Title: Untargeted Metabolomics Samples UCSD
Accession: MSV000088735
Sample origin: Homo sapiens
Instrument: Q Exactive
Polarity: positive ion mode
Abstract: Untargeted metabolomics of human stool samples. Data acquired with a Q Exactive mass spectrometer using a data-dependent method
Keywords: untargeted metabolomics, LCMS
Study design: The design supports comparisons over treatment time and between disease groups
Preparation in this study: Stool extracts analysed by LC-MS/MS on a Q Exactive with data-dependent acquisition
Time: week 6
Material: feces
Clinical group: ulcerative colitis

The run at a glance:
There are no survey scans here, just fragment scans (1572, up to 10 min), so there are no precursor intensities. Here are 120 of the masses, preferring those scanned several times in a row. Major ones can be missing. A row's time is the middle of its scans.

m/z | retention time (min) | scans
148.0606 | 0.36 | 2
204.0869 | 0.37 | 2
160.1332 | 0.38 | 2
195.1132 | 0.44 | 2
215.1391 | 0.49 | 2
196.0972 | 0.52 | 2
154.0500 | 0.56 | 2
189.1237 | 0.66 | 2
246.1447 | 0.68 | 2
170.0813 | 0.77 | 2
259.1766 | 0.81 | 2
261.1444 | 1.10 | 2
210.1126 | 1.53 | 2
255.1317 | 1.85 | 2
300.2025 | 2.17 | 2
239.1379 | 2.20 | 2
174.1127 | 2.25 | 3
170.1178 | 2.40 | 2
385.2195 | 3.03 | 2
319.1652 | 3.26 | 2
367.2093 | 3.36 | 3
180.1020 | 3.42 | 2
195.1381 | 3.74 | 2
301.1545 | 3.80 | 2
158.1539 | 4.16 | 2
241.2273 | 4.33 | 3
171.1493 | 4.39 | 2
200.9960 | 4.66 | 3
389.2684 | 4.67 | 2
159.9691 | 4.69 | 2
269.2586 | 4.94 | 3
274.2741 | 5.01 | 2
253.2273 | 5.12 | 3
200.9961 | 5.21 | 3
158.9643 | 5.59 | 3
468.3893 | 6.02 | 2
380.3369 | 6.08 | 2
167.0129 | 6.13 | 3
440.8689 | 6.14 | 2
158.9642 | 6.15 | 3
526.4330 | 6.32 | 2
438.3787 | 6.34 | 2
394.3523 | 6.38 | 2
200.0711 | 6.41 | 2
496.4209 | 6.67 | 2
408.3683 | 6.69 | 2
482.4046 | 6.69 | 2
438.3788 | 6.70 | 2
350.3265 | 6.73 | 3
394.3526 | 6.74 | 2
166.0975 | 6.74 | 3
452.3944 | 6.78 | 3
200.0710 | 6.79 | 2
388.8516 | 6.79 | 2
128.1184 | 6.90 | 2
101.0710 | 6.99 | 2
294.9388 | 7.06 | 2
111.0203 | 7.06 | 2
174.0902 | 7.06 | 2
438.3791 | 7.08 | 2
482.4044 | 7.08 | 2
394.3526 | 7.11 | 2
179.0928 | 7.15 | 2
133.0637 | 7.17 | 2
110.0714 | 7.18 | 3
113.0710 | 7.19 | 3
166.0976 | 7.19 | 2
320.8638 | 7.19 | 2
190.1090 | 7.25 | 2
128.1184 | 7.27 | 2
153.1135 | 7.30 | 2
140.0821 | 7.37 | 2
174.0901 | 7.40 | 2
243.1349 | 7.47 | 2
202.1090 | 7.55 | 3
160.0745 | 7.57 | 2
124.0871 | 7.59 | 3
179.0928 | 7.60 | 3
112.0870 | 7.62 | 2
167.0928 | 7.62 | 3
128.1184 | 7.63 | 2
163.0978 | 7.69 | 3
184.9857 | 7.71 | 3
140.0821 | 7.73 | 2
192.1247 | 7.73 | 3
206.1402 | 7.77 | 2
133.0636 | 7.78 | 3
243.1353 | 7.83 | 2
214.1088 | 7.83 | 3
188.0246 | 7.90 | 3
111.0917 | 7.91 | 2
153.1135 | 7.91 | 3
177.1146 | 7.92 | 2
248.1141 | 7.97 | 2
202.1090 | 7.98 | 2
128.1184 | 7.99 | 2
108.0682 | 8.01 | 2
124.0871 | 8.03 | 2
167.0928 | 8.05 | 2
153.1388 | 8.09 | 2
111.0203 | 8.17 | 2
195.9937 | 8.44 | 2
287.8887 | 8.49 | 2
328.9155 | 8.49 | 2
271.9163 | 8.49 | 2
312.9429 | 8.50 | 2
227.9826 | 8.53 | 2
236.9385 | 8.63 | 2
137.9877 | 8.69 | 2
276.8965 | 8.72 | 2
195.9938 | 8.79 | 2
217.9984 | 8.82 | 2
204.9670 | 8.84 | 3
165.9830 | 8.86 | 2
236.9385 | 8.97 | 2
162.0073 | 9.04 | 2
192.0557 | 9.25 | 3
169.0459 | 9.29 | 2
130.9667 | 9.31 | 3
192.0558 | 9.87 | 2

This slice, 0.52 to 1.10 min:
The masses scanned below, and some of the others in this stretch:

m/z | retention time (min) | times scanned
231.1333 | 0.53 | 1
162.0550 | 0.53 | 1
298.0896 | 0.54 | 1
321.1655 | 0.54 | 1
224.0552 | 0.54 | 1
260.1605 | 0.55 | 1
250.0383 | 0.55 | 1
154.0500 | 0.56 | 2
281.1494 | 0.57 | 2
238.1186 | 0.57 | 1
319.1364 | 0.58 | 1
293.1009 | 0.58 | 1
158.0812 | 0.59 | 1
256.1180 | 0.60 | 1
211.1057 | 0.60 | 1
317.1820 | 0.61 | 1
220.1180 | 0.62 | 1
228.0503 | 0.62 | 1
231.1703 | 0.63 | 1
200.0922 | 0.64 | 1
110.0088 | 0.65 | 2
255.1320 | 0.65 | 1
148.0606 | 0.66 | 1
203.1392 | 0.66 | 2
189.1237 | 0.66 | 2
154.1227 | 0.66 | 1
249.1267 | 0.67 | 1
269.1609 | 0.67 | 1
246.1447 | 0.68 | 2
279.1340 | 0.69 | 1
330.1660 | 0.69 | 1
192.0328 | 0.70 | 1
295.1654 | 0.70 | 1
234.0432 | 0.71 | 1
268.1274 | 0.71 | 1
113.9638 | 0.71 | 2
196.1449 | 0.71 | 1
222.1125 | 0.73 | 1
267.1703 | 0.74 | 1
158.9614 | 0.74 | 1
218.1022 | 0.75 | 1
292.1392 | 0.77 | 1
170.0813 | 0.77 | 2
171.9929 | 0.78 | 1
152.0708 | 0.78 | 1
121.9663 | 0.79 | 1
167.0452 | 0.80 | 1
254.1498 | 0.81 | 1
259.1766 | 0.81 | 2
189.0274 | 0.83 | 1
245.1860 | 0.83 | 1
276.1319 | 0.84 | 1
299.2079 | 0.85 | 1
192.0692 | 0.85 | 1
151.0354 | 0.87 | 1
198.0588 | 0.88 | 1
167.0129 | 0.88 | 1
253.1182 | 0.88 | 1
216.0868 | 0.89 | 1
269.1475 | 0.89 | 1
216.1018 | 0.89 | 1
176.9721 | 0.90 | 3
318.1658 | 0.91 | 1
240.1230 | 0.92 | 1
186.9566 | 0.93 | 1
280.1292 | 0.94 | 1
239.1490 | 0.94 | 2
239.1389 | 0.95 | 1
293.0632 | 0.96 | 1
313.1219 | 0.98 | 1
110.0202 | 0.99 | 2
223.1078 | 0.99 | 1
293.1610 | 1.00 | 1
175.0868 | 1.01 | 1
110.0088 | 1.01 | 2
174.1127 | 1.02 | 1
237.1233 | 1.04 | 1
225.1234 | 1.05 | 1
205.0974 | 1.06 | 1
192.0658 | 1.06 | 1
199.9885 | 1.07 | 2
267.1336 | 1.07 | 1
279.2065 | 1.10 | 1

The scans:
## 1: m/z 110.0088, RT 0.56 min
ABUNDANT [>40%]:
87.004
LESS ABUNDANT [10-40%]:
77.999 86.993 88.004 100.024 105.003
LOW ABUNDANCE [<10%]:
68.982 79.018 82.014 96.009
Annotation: Likely magnesium adduct ion: MgC3H4NO2+. (p = 0.94)

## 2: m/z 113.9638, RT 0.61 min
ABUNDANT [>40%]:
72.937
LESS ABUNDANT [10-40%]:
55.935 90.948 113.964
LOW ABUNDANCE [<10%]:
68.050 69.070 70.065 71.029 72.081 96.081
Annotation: Likely iron adduct ion: FeC2H4NO+. (p = 0.97)

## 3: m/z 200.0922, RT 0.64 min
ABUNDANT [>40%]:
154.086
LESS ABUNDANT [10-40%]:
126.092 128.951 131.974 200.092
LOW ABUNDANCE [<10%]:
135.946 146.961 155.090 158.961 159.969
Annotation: Tentative composition C9H14NO4+. (p = 0.88).
Peak assignments: m/z 200.092 precursor | m/z 154.086 C8H12NO2+ (CH2O2 lost) | m/z 126.092 C7H12NO+ (C2H2O3 lost)

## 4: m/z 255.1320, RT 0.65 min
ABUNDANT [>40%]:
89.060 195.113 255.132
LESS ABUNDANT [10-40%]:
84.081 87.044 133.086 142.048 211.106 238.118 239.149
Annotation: Tentative composition C10H20N2NaO4+. This scan alone may not settle the call. (p = 0.74).
Peak assignments: m/z 255.132 precursor | m/z 211.106 C8H16N2NaO3+ (C2H4O lost) | m/z 195.113 C10H15N2O2+ | m/z 142.048 C4H9NNaO3+ | m/z 133.086 C6H13O3+ | m/z 89.060 C4H9O2+ | m/z 87.044 C4H7O2+ | m/z 84.081 C5H10N+

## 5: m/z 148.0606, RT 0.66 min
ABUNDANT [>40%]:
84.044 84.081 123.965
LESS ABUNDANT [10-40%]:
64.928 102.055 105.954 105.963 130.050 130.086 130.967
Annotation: The ion is C5H10NO4+. Some main peaks are unassigned, so the spectrum may be mixed.

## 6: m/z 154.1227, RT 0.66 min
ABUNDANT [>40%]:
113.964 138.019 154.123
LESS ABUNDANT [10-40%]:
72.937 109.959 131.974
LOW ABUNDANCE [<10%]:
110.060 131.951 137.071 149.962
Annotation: Reads as inorganic or metal-containing ion. This scan alone may not settle the call. (p = 0.78)

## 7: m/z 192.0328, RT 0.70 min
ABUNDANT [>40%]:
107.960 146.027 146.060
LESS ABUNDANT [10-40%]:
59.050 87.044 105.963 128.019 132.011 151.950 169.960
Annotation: The ion is C6H10NO4S+. This scan alone may not settle the call. Some main peaks are unassigned, so the spectrum may be mixed.

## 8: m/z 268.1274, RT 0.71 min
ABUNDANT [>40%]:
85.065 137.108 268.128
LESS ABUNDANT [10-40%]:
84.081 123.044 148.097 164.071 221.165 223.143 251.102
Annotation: C10H19N3NaO4+; most likely C10H19N3O4 as [M+Na]+. No structure assigned. This ion alone may not settle the call. (p = 0.73).
Peak assignments: m/z 268.128 precursor | m/z 164.071 C9H10NO2+ | m/z 148.097 C6H14NO3+ | m/z 137.108 C8H13N2+ | m/z 123.044 C7H7O2+ | m/z 85.065 C5H9O+ | m/z 84.081 C5H10N+

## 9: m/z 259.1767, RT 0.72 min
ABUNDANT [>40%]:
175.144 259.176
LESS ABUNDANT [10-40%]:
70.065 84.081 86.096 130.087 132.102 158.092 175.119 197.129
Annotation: C11H23N4O3+; most likely C11H22N4O3 as [M+H]+. No structure assigned. (p = 0.77). Class: Carboxylic acids and derivatives.
Peak assignments: m/z 259.176 precursor | m/z 197.129 C10H17N2O2+ (CH6N2O lost) | m/z 175.144 C8H19N2O2+ (C3H4N2O lost) | m/z 175.119 C6H15N4O2+ (C5H8O lost) | m/z 158.092 C6H12N3O2+ | m/z 132.102 C6H14NO2+ | m/z 130.087 C6H12NO2+ | m/z 86.096 C5H12N+ | m/z 84.081 C5H10N+ | m/z 70.065 C4H8N+

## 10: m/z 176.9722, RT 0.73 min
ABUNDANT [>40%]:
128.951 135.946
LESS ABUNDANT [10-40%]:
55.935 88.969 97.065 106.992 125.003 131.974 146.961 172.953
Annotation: Reads as inorganic or metal-containing ion. (p = 0.80)

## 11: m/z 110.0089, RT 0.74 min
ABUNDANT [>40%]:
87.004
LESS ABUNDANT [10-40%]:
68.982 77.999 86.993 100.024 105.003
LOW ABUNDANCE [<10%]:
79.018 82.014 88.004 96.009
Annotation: Likely magnesium adduct ion: MgC3H4NO2+. (p = 0.94)

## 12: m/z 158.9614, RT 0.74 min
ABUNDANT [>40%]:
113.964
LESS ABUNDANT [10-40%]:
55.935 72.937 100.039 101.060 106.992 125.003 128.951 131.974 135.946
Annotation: Reads as salt cluster ion. (p = 0.80)

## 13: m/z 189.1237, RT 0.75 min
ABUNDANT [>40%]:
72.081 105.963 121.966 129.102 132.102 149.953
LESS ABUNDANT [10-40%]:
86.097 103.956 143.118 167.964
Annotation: C8H17N2O3+; most likely C8H16N2O3 as [M+H]+. No structure assigned. (p = 0.92). Class: Carboxylic acids and derivatives.
Peak assignments: m/z 143.118 C7H15N2O+ (CH2O2 lost) | m/z 132.102 C6H14NO2+ (C2H3NO lost) | m/z 129.102 C6H13N2O+ (C2H4O2 lost) | m/z 86.097 C5H12N+ | m/z 72.081 C4H10N+

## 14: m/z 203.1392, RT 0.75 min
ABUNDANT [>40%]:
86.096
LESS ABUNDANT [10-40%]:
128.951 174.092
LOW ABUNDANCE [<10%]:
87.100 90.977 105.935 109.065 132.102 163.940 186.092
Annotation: C9H19N2O3+; most likely C9H18N2O3 as [M+H]+. No structure assigned. (p = 0.79). Class: Carboxylic acids and derivatives.
Peak assignments: m/z 132.102 C6H14NO2+ (C3H5NO lost) | m/z 109.065 C7H9O+ | m/z 86.096 C5H12N+
Candidates for C9H18N2O3 [M+H]+, with the chance of each: Leu-ala, CC(C)CC(N)C(=O)NC(C)C(=O)O: 0.05 | Ala-Leu, CC(C)CC(NC(=O)C(C)N)C(=O)O: 0.03 | Ala-Ile, CCC(C)C(NC(=O)C(C)N)C(=O)O: 0.03 | H-Beta-Ala-Leu-OH, CC(C)CC(NC(=O)CCN)C(=O)O: 0.03 | none of these: 0.86

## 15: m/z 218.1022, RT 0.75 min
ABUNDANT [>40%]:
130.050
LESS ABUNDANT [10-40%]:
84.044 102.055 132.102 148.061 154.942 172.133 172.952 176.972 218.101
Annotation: [M+H]+ of C9H15NO5; best candidate, uncertain: 2-(butanoylamino)pentanedioic acid, CCCC(=O)NC(CCC(=O)O)C(=O)O. (p = 0.63). Class: Carboxylic acids and derivatives.
Peak assignments: m/z 218.101 precursor | m/z 148.061 C5H10NO4+ (C4H6O lost) | m/z 132.102 C6H14NO2+ (C3H2O3 lost) | m/z 130.050 C5H8NO3+ (C4H8O2 lost) | m/z 102.055 C4H8NO2+ | m/z 84.044 C4H6NO+
Candidates for C9H15NO5 [M+H]+, with the chance of each: 2-(butanoylamino)pentanedioic acid, CCCC(=O)NC(CCC(=O)O)C(=O)O: 0.63 | none of these: 0.37

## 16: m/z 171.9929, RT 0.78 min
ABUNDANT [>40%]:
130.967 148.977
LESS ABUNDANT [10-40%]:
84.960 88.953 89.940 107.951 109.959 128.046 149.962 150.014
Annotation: Reads as inorganic or metal-containing ion. (p = 0.80)

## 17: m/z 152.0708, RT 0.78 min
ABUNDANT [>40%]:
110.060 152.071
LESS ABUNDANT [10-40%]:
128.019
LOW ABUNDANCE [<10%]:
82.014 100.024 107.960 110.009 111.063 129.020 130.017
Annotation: Likely Acetaminophen, CC(=O)Nc1ccc(O)cc1 (C8H9NO2, [M+H]+). (p = 0.80).
Peak assignments: m/z 152.071 precursor | m/z 110.060 C6H8NO+ (C2H2O lost)
Candidates for C8H9NO2 [M+H]+, with the chance of each: Acetaminophen, CC(=O)Nc1ccc(O)cc1: 0.80 | none of these: 0.20

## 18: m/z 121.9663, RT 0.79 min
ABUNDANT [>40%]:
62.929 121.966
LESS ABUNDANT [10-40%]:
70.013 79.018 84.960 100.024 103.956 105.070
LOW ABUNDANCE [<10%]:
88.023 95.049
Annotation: Losses from the precursor: H2O to 103.956. Formula: undetermined. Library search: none.

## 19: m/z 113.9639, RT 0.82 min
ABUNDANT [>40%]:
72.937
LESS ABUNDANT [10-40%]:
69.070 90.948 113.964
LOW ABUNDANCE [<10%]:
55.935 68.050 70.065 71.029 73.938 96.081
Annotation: Likely iron adduct ion: FeC2H4NO+. (p = 0.97)

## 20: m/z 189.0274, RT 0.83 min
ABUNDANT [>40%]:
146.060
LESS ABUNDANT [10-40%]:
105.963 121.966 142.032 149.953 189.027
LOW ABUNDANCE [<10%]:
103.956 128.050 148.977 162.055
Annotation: The ion is C7H6N2NaO3+. This ion alone may not settle the call. Some main peaks are unassigned, so the spectrum may be mixed.

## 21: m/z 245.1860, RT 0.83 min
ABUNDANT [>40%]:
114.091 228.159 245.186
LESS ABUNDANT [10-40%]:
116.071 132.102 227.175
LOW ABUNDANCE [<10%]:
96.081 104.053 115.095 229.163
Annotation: Likely N-(6-aminohexanoyl)-6-aminohexanoic acid, NCCCCCC(=O)NCCCCCC(=O)O (C12H24N2O3, [M+H]+). (p = 0.73).
Peak assignments: m/z 245.186 precursor | m/z 228.159 C12H22NO3+ (NH3 lost) | m/z 227.175 C12H23N2O2+ (H2O lost) | m/z 132.102 C6H14NO2+ | m/z 116.071 C5H10NO2+ | m/z 114.091 C6H12NO+ | m/z 96.081 C6H10N+
Candidates for C12H24N2O3 [M+H]+, with the chance of each: N-(6-aminohexanoyl)-6-aminohexanoic acid, NCCCCCC(=O)NCCCCCC(=O)O: 0.73 | none of these: 0.27

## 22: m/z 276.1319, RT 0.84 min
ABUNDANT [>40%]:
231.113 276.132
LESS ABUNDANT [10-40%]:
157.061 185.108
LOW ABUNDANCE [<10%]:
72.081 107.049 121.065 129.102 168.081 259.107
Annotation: The ion is C12H19N3NaO3+. This ion alone may not settle the call.

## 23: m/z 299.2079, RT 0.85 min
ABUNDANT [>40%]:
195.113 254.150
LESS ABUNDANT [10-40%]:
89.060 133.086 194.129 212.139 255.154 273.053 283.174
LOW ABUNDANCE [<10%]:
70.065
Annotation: Tentative composition C14H27N4O3+. (p = 0.70).
Peak assignments: m/z 254.150 C12H20N3O3+ (C2H7N lost) | m/z 212.139 C10H18N3O2+ (C4H9NO lost) | m/z 195.113 C10H15N2O2+ | m/z 194.129 C10H16N3O+ | m/z 70.065 C4H8N+

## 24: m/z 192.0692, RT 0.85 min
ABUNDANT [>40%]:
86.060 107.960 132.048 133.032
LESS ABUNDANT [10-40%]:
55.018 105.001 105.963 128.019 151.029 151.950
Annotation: [M+H]+ of C7H13NO3S; best candidate, uncertain: 3-(2-acetamidoethylsulfanyl)propanoic acid, CC(=O)NCCSCCC(=O)O. (p = 0.68). Class: Carboxylic acids and derivatives.
Peak assignments: m/z 133.032 C5H9O2S+ (C2H5NO lost) | m/z 132.048 C5H10NOS+ (C2H4O2 lost) | m/z 105.001 C3H5O2S+ (C4H9NO lost) | m/z 86.060 C4H8NO+ | m/z 55.018 C3H3O+
Candidates for C7H13NO3S [M+H]+, with the chance of each: 3-(2-acetamidoethylsulfanyl)propanoic acid, CC(=O)NCCSCCC(=O)O: 0.68 | none of these: 0.32

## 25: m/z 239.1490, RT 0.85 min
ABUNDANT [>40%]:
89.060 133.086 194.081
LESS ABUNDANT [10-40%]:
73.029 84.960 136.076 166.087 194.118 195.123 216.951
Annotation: [M+H]+ of C10H22O6; probably pentaethylene glycol, OCCOCCOCCOCCOCCO or a near isomer. (p = 0.71).
Peak assignments: m/z 195.123 C8H19O5+ (C2H4O lost) | m/z 133.086 C6H13O3+ | m/z 89.060 C4H9O2+ | m/z 73.029 C3H5O2+
Candidates for C10H22O6 [M+H]+, with the chance of each: pentaethylene glycol, OCCOCCOCCOCCOCCO: 0.44 | none of these: 0.56

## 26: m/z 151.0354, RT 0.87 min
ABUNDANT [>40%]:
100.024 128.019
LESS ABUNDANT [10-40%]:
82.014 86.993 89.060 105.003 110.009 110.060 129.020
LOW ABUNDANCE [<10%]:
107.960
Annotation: Likely magnesium adduct ion: MgC5H7N2O2+. (p = 0.79)

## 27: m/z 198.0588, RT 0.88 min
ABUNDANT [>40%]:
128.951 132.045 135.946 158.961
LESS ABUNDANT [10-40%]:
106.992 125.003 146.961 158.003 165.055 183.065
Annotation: Formula: undetermined. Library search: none.

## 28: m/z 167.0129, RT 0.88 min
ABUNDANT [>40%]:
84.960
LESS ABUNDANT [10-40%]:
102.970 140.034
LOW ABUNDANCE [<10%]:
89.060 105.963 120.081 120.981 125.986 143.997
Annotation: Likely calcium adduct ion: CaC5H7N2O2+. (p = 0.86)

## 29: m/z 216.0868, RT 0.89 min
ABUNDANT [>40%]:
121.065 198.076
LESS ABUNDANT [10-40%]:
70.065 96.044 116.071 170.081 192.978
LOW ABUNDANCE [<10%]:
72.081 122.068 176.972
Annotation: Likely Succinyl-L-proline, O=C(O)CCC(=O)N1CCCC1C(=O)O (C9H13NO5, [M+H]+). (p = 0.85). Class: Carboxylic acids and derivatives.
Peak assignments: m/z 198.076 C9H12NO4+ (H2O lost) | m/z 170.081 C8H12NO3+ (CH2O2 lost) | m/z 121.065 C8H9O+ (CH5NO4 lost) | m/z 116.071 C5H10NO2+ | m/z 96.044 C5H6NO+ | m/z 72.081 C4H10N+ | m/z 70.065 C4H8N+ pyrrolinium (proline/pyrrolidine immonium)
Candidates for C9H13NO5 [M+H]+, with the chance of each: Succinyl-L-proline, O=C(O)CCC(=O)N1CCCC1C(=O)O: 0.85 | none of these: 0.15

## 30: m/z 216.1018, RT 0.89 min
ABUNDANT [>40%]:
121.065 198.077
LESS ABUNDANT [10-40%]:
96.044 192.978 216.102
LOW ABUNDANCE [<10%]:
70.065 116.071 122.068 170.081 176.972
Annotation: C13H14NO2+; most likely C13H13NO2 as [M+H]+. No structure assigned. (p = 0.75).
Peak assignments: m/z 216.102 precursor | m/z 121.065 C8H9O+ (C5H5NO lost) | m/z 116.071 C5H10NO2+ | m/z 96.044 C5H6NO+ | m/z 70.065 C4H8N+
Candidates for C13H14NO2 [M]+, with the chance of each: Oc1ccc(CC[n+]2cccc(O)c2)cc1 (in silico): 0.19 | none of these: 0.81

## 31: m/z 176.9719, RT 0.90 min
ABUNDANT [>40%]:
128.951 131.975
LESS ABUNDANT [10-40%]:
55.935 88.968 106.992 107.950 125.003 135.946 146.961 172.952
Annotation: Reads as inorganic or metal-containing ion. (p = 0.80)

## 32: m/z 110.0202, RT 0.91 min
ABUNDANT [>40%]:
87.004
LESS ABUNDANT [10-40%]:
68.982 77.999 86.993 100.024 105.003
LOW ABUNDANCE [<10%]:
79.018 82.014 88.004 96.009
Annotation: Reads as inorganic or metal-containing ion. (p = 0.65)

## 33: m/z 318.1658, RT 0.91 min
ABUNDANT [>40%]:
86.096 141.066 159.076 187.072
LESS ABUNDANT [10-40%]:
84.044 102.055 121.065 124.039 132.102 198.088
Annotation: [M+H]+ of C13H23N3O6; a weak lead is Gly-Glu-Leu, CC(C)CC(NC(=O)C(CCC(=O)O)NC(=O)CN)C(=O)O or something close to it. (p = 0.51). Class: Carboxylic acids and derivatives.
Peak assignments: m/z 198.088 C8H12N3O3+ | m/z 187.072 C7H11N2O4+ | m/z 159.076 C6H11N2O3+ | m/z 141.066 C6H9N2O2+ | m/z 132.102 C6H14NO2+ | m/z 124.039 C6H6NO2+ | m/z 121.065 C8H9O+ | m/z 102.055 C4H8NO2+ | m/z 86.096 C5H12N+ | m/z 84.044 C4H6NO+
Candidates for C13H23N3O6 [M+H]+, with the chance of each: Gly-Glu-Leu, CC(C)CC(NC(=O)C(CCC(=O)O)NC(=O)CN)C(=O)O: 0.33 | Gly-Glu-Ile, CCC(C)C(NC(=O)C(CCC(=O)O)NC(=O)CN)C(=O)O: 0.09 | none of these: 0.58

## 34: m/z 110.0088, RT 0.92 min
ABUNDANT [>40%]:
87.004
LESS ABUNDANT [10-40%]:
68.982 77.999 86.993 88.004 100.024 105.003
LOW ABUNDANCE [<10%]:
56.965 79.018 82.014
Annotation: Likely magnesium adduct ion: MgC3H4NO2+. (p = 0.94)

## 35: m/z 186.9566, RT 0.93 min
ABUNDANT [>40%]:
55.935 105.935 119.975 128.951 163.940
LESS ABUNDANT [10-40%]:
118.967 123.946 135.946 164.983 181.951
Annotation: Reads as inorganic or metal-containing ion. (p = 0.80)

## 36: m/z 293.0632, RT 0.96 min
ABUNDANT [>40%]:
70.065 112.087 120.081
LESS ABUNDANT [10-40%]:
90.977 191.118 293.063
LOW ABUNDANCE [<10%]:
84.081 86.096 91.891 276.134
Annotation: By mass alone: 112.087 C5H10N3+, 86.096 C5H12N+, 84.081 C5H10N+, 70.065 C4H8N+. Formula: undetermined. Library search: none.

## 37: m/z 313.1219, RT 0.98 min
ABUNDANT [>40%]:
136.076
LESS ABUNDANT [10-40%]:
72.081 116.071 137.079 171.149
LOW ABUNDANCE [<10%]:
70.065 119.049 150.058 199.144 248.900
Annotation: [M+H]+ of C14H20N2O4S; probably Tyr-Met, CSCCC(NC(=O)C(N)Cc1ccc(O)cc1)C(=O)O or a near isomer. (p = 0.71).
Peak assignments: m/z 199.144 C10H19N2O2+ | m/z 150.058 C5H12NO2S+ | m/z 136.076 C8H10NO+ | m/z 119.049 C8H7O+ | m/z 116.071 C5H10NO2+ | m/z 72.081 C4H10N+ | m/z 70.065 C4H8N+

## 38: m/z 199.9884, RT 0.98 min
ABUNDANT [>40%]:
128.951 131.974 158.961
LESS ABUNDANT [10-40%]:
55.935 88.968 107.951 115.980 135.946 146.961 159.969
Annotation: Reads as inorganic or metal-containing ion. (p = 0.80)

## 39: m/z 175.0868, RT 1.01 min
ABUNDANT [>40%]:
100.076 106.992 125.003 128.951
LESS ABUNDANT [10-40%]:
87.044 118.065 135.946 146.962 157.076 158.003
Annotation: C10H11N2O+; most likely C10H10N2O as [M+H]+. No structure assigned. Some main peaks are unassigned, so the spectrum may be mixed.

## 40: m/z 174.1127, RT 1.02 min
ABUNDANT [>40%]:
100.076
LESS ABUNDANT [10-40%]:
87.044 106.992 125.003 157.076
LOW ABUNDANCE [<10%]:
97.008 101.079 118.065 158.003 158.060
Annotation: C8H16NO3+; most likely C8H15NO3 as [M+H]+. No structure assigned. (p = 0.71).
Peak assignments: m/z 100.076 C5H10NO+ (C3H6O2 lost) | m/z 87.044 C4H7O2+ (C4H9NO lost)

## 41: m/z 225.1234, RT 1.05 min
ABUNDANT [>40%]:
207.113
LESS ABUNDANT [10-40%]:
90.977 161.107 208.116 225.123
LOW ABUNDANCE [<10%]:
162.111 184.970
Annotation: Tentative composition C11H17N2O3+. This ion alone may not settle the call. (p = 0.61).
Peak assignments: m/z 225.123 precursor | m/z 207.113 C11H15N2O2+ (H2O lost) | m/z 161.107 C10H13N2+ (CH2O2 + H2O lost)

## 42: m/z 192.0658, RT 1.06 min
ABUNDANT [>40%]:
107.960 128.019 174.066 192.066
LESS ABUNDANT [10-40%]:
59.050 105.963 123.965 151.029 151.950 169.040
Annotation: Tentative composition C10H10NO3+. This scan alone may not settle the call. Some main peaks are unassigned, so the spectrum may be mixed.

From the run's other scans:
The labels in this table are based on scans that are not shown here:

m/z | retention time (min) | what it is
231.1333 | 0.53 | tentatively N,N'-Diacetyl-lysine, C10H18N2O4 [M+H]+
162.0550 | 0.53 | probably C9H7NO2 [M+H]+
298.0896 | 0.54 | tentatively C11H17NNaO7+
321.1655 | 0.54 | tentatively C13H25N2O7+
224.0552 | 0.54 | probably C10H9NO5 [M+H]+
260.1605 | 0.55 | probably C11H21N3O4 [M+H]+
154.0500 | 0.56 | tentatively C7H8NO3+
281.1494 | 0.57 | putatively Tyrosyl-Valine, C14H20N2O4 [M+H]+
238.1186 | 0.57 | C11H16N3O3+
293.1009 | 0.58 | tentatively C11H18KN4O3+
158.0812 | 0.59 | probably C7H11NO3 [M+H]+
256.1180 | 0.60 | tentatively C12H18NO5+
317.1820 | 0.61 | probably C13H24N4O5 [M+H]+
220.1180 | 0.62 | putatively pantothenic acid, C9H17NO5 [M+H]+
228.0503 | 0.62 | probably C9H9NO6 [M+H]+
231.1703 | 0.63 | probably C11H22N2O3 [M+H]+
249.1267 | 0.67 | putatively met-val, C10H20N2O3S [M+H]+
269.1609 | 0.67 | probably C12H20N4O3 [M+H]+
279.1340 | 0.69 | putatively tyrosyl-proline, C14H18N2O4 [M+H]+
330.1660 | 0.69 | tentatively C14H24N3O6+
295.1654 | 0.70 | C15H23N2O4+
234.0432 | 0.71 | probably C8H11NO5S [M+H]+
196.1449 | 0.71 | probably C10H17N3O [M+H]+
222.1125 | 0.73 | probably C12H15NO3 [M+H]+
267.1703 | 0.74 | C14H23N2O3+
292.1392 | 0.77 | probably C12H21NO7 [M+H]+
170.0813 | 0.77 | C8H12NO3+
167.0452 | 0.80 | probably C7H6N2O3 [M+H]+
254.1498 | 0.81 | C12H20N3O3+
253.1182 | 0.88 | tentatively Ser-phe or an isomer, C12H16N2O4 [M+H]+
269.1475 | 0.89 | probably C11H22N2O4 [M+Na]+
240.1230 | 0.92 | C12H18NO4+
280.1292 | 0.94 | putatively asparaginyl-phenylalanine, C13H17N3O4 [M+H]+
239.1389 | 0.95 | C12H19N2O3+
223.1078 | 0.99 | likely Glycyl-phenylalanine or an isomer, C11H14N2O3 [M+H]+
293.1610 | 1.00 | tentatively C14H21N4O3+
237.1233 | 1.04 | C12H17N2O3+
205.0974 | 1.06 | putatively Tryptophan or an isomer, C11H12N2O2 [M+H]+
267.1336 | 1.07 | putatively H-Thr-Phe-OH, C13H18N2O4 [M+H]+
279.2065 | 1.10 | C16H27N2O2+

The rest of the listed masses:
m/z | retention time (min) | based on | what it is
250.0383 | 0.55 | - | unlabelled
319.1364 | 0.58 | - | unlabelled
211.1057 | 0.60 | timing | probably [M+Na]+ of the molecule that gives 189.1237 (C8H16N2O3)
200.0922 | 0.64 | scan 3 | tentatively C9H14NO4+
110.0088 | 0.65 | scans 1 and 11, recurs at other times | probably a magnesium adduct ion (perhaps background, or a peak's tail)
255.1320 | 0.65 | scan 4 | tentatively C10H20N2NaO4+
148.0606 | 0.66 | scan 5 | probably C5H10NO4+ (the spectrum may be mixed)
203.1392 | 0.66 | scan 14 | probably C9H18N2O3 [M+H]+
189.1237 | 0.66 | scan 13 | probably C8H16N2O3 [M+H]+
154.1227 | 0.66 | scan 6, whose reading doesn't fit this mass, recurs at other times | unlabelled (perhaps background, or a peak's tail)
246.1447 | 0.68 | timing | probably [M+H]+ of the molecule that gives 268.1274 (C10H19N3O4)
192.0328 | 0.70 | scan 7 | probably C6H10NO4S+ (the spectrum may be mixed)
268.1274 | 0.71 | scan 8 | probably C10H19N3O4 [M+Na]+
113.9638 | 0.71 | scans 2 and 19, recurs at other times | probably an iron adduct ion (perhaps background, or a peak's tail)
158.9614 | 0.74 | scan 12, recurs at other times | probably a salt cluster ion (perhaps background, or a peak's tail)
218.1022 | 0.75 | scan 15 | tentatively 2-(butanoylamino)pentanedioic acid, C9H15NO5 [M+H]+
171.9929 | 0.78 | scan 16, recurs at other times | probably an inorganic or metal-containing ion (perhaps background, or a peak's tail)
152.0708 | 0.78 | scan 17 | likely Acetaminophen, C8H9NO2 [M+H]+
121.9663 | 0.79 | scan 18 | unlabelled
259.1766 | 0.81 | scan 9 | probably C11H22N4O3 [M+H]+
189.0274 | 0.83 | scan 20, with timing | probably [M+Na]+ of the molecule that gives 167.0452 (C7H6N2O3)
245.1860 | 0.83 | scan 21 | likely N-(6-aminohexanoyl)-6-aminohexanoic acid, C12H24N2O3 [M+H]+, usually a lab contaminant
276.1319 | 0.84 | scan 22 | probably C12H19N3NaO3+
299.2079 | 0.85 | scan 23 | tentatively C14H27N4O3+
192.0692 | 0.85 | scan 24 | tentatively 3-(2-acetamidoethylsulfanyl)propanoic acid, C7H13NO3S [M+H]+
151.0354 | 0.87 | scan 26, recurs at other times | probably a magnesium adduct ion (perhaps background, or a peak's tail)
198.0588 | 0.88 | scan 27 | unlabelled
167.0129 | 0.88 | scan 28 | probably a calcium adduct ion
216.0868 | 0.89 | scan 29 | likely Succinyl-L-proline, C9H13NO5 [M+H]+
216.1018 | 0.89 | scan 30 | probably C13H13NO2 [M+H]+
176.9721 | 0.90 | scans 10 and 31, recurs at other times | probably an inorganic or metal-containing ion (perhaps background, or a peak's tail)
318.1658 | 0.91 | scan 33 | tentatively Gly-Glu-Leu or an isomer, C13H23N3O6 [M+H]+
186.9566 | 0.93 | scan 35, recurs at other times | probably an inorganic or metal-containing ion (perhaps background, or a peak's tail)
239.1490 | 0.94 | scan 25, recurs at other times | likely pentaethylene glycol or an isomer, C10H22O6 [M+H]+, usually a lab contaminant (perhaps background, or a peak's tail)
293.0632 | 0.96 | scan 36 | unlabelled
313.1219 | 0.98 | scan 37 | likely Tyr-Met or an isomer, C14H20N2O4S [M+H]+
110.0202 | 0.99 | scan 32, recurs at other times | probably an inorganic or metal-containing ion (perhaps background, or a peak's tail)
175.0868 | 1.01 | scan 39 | probably C10H10N2O [M+H]+ (the spectrum may be mixed)
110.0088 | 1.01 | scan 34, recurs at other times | probably a magnesium adduct ion (perhaps background, or a peak's tail)
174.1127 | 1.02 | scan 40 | probably C8H15NO3 [M+H]+
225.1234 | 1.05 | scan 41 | tentatively C11H17N2O3+
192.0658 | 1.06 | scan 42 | tentatively C10H10NO3+ (the spectrum may be mixed)
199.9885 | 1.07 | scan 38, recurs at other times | probably an inorganic or metal-containing ion (perhaps background, or a peak's tail)

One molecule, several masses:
- At 0.66 min, 2 masses probably come from one molecule, C8H16N2O3: 189.1237 [M+H]+ and 211.1057 [M+Na]+.
- At 0.71 min, 2 masses probably come from one molecule, C10H19N3O4: 268.1274 [M+Na]+ and 246.1447 [M+H]+.
- At 0.80 min, 2 masses probably come from one molecule, C7H6N2O3: 167.0452 [M+H]+ and 189.0274 [M+Na]+.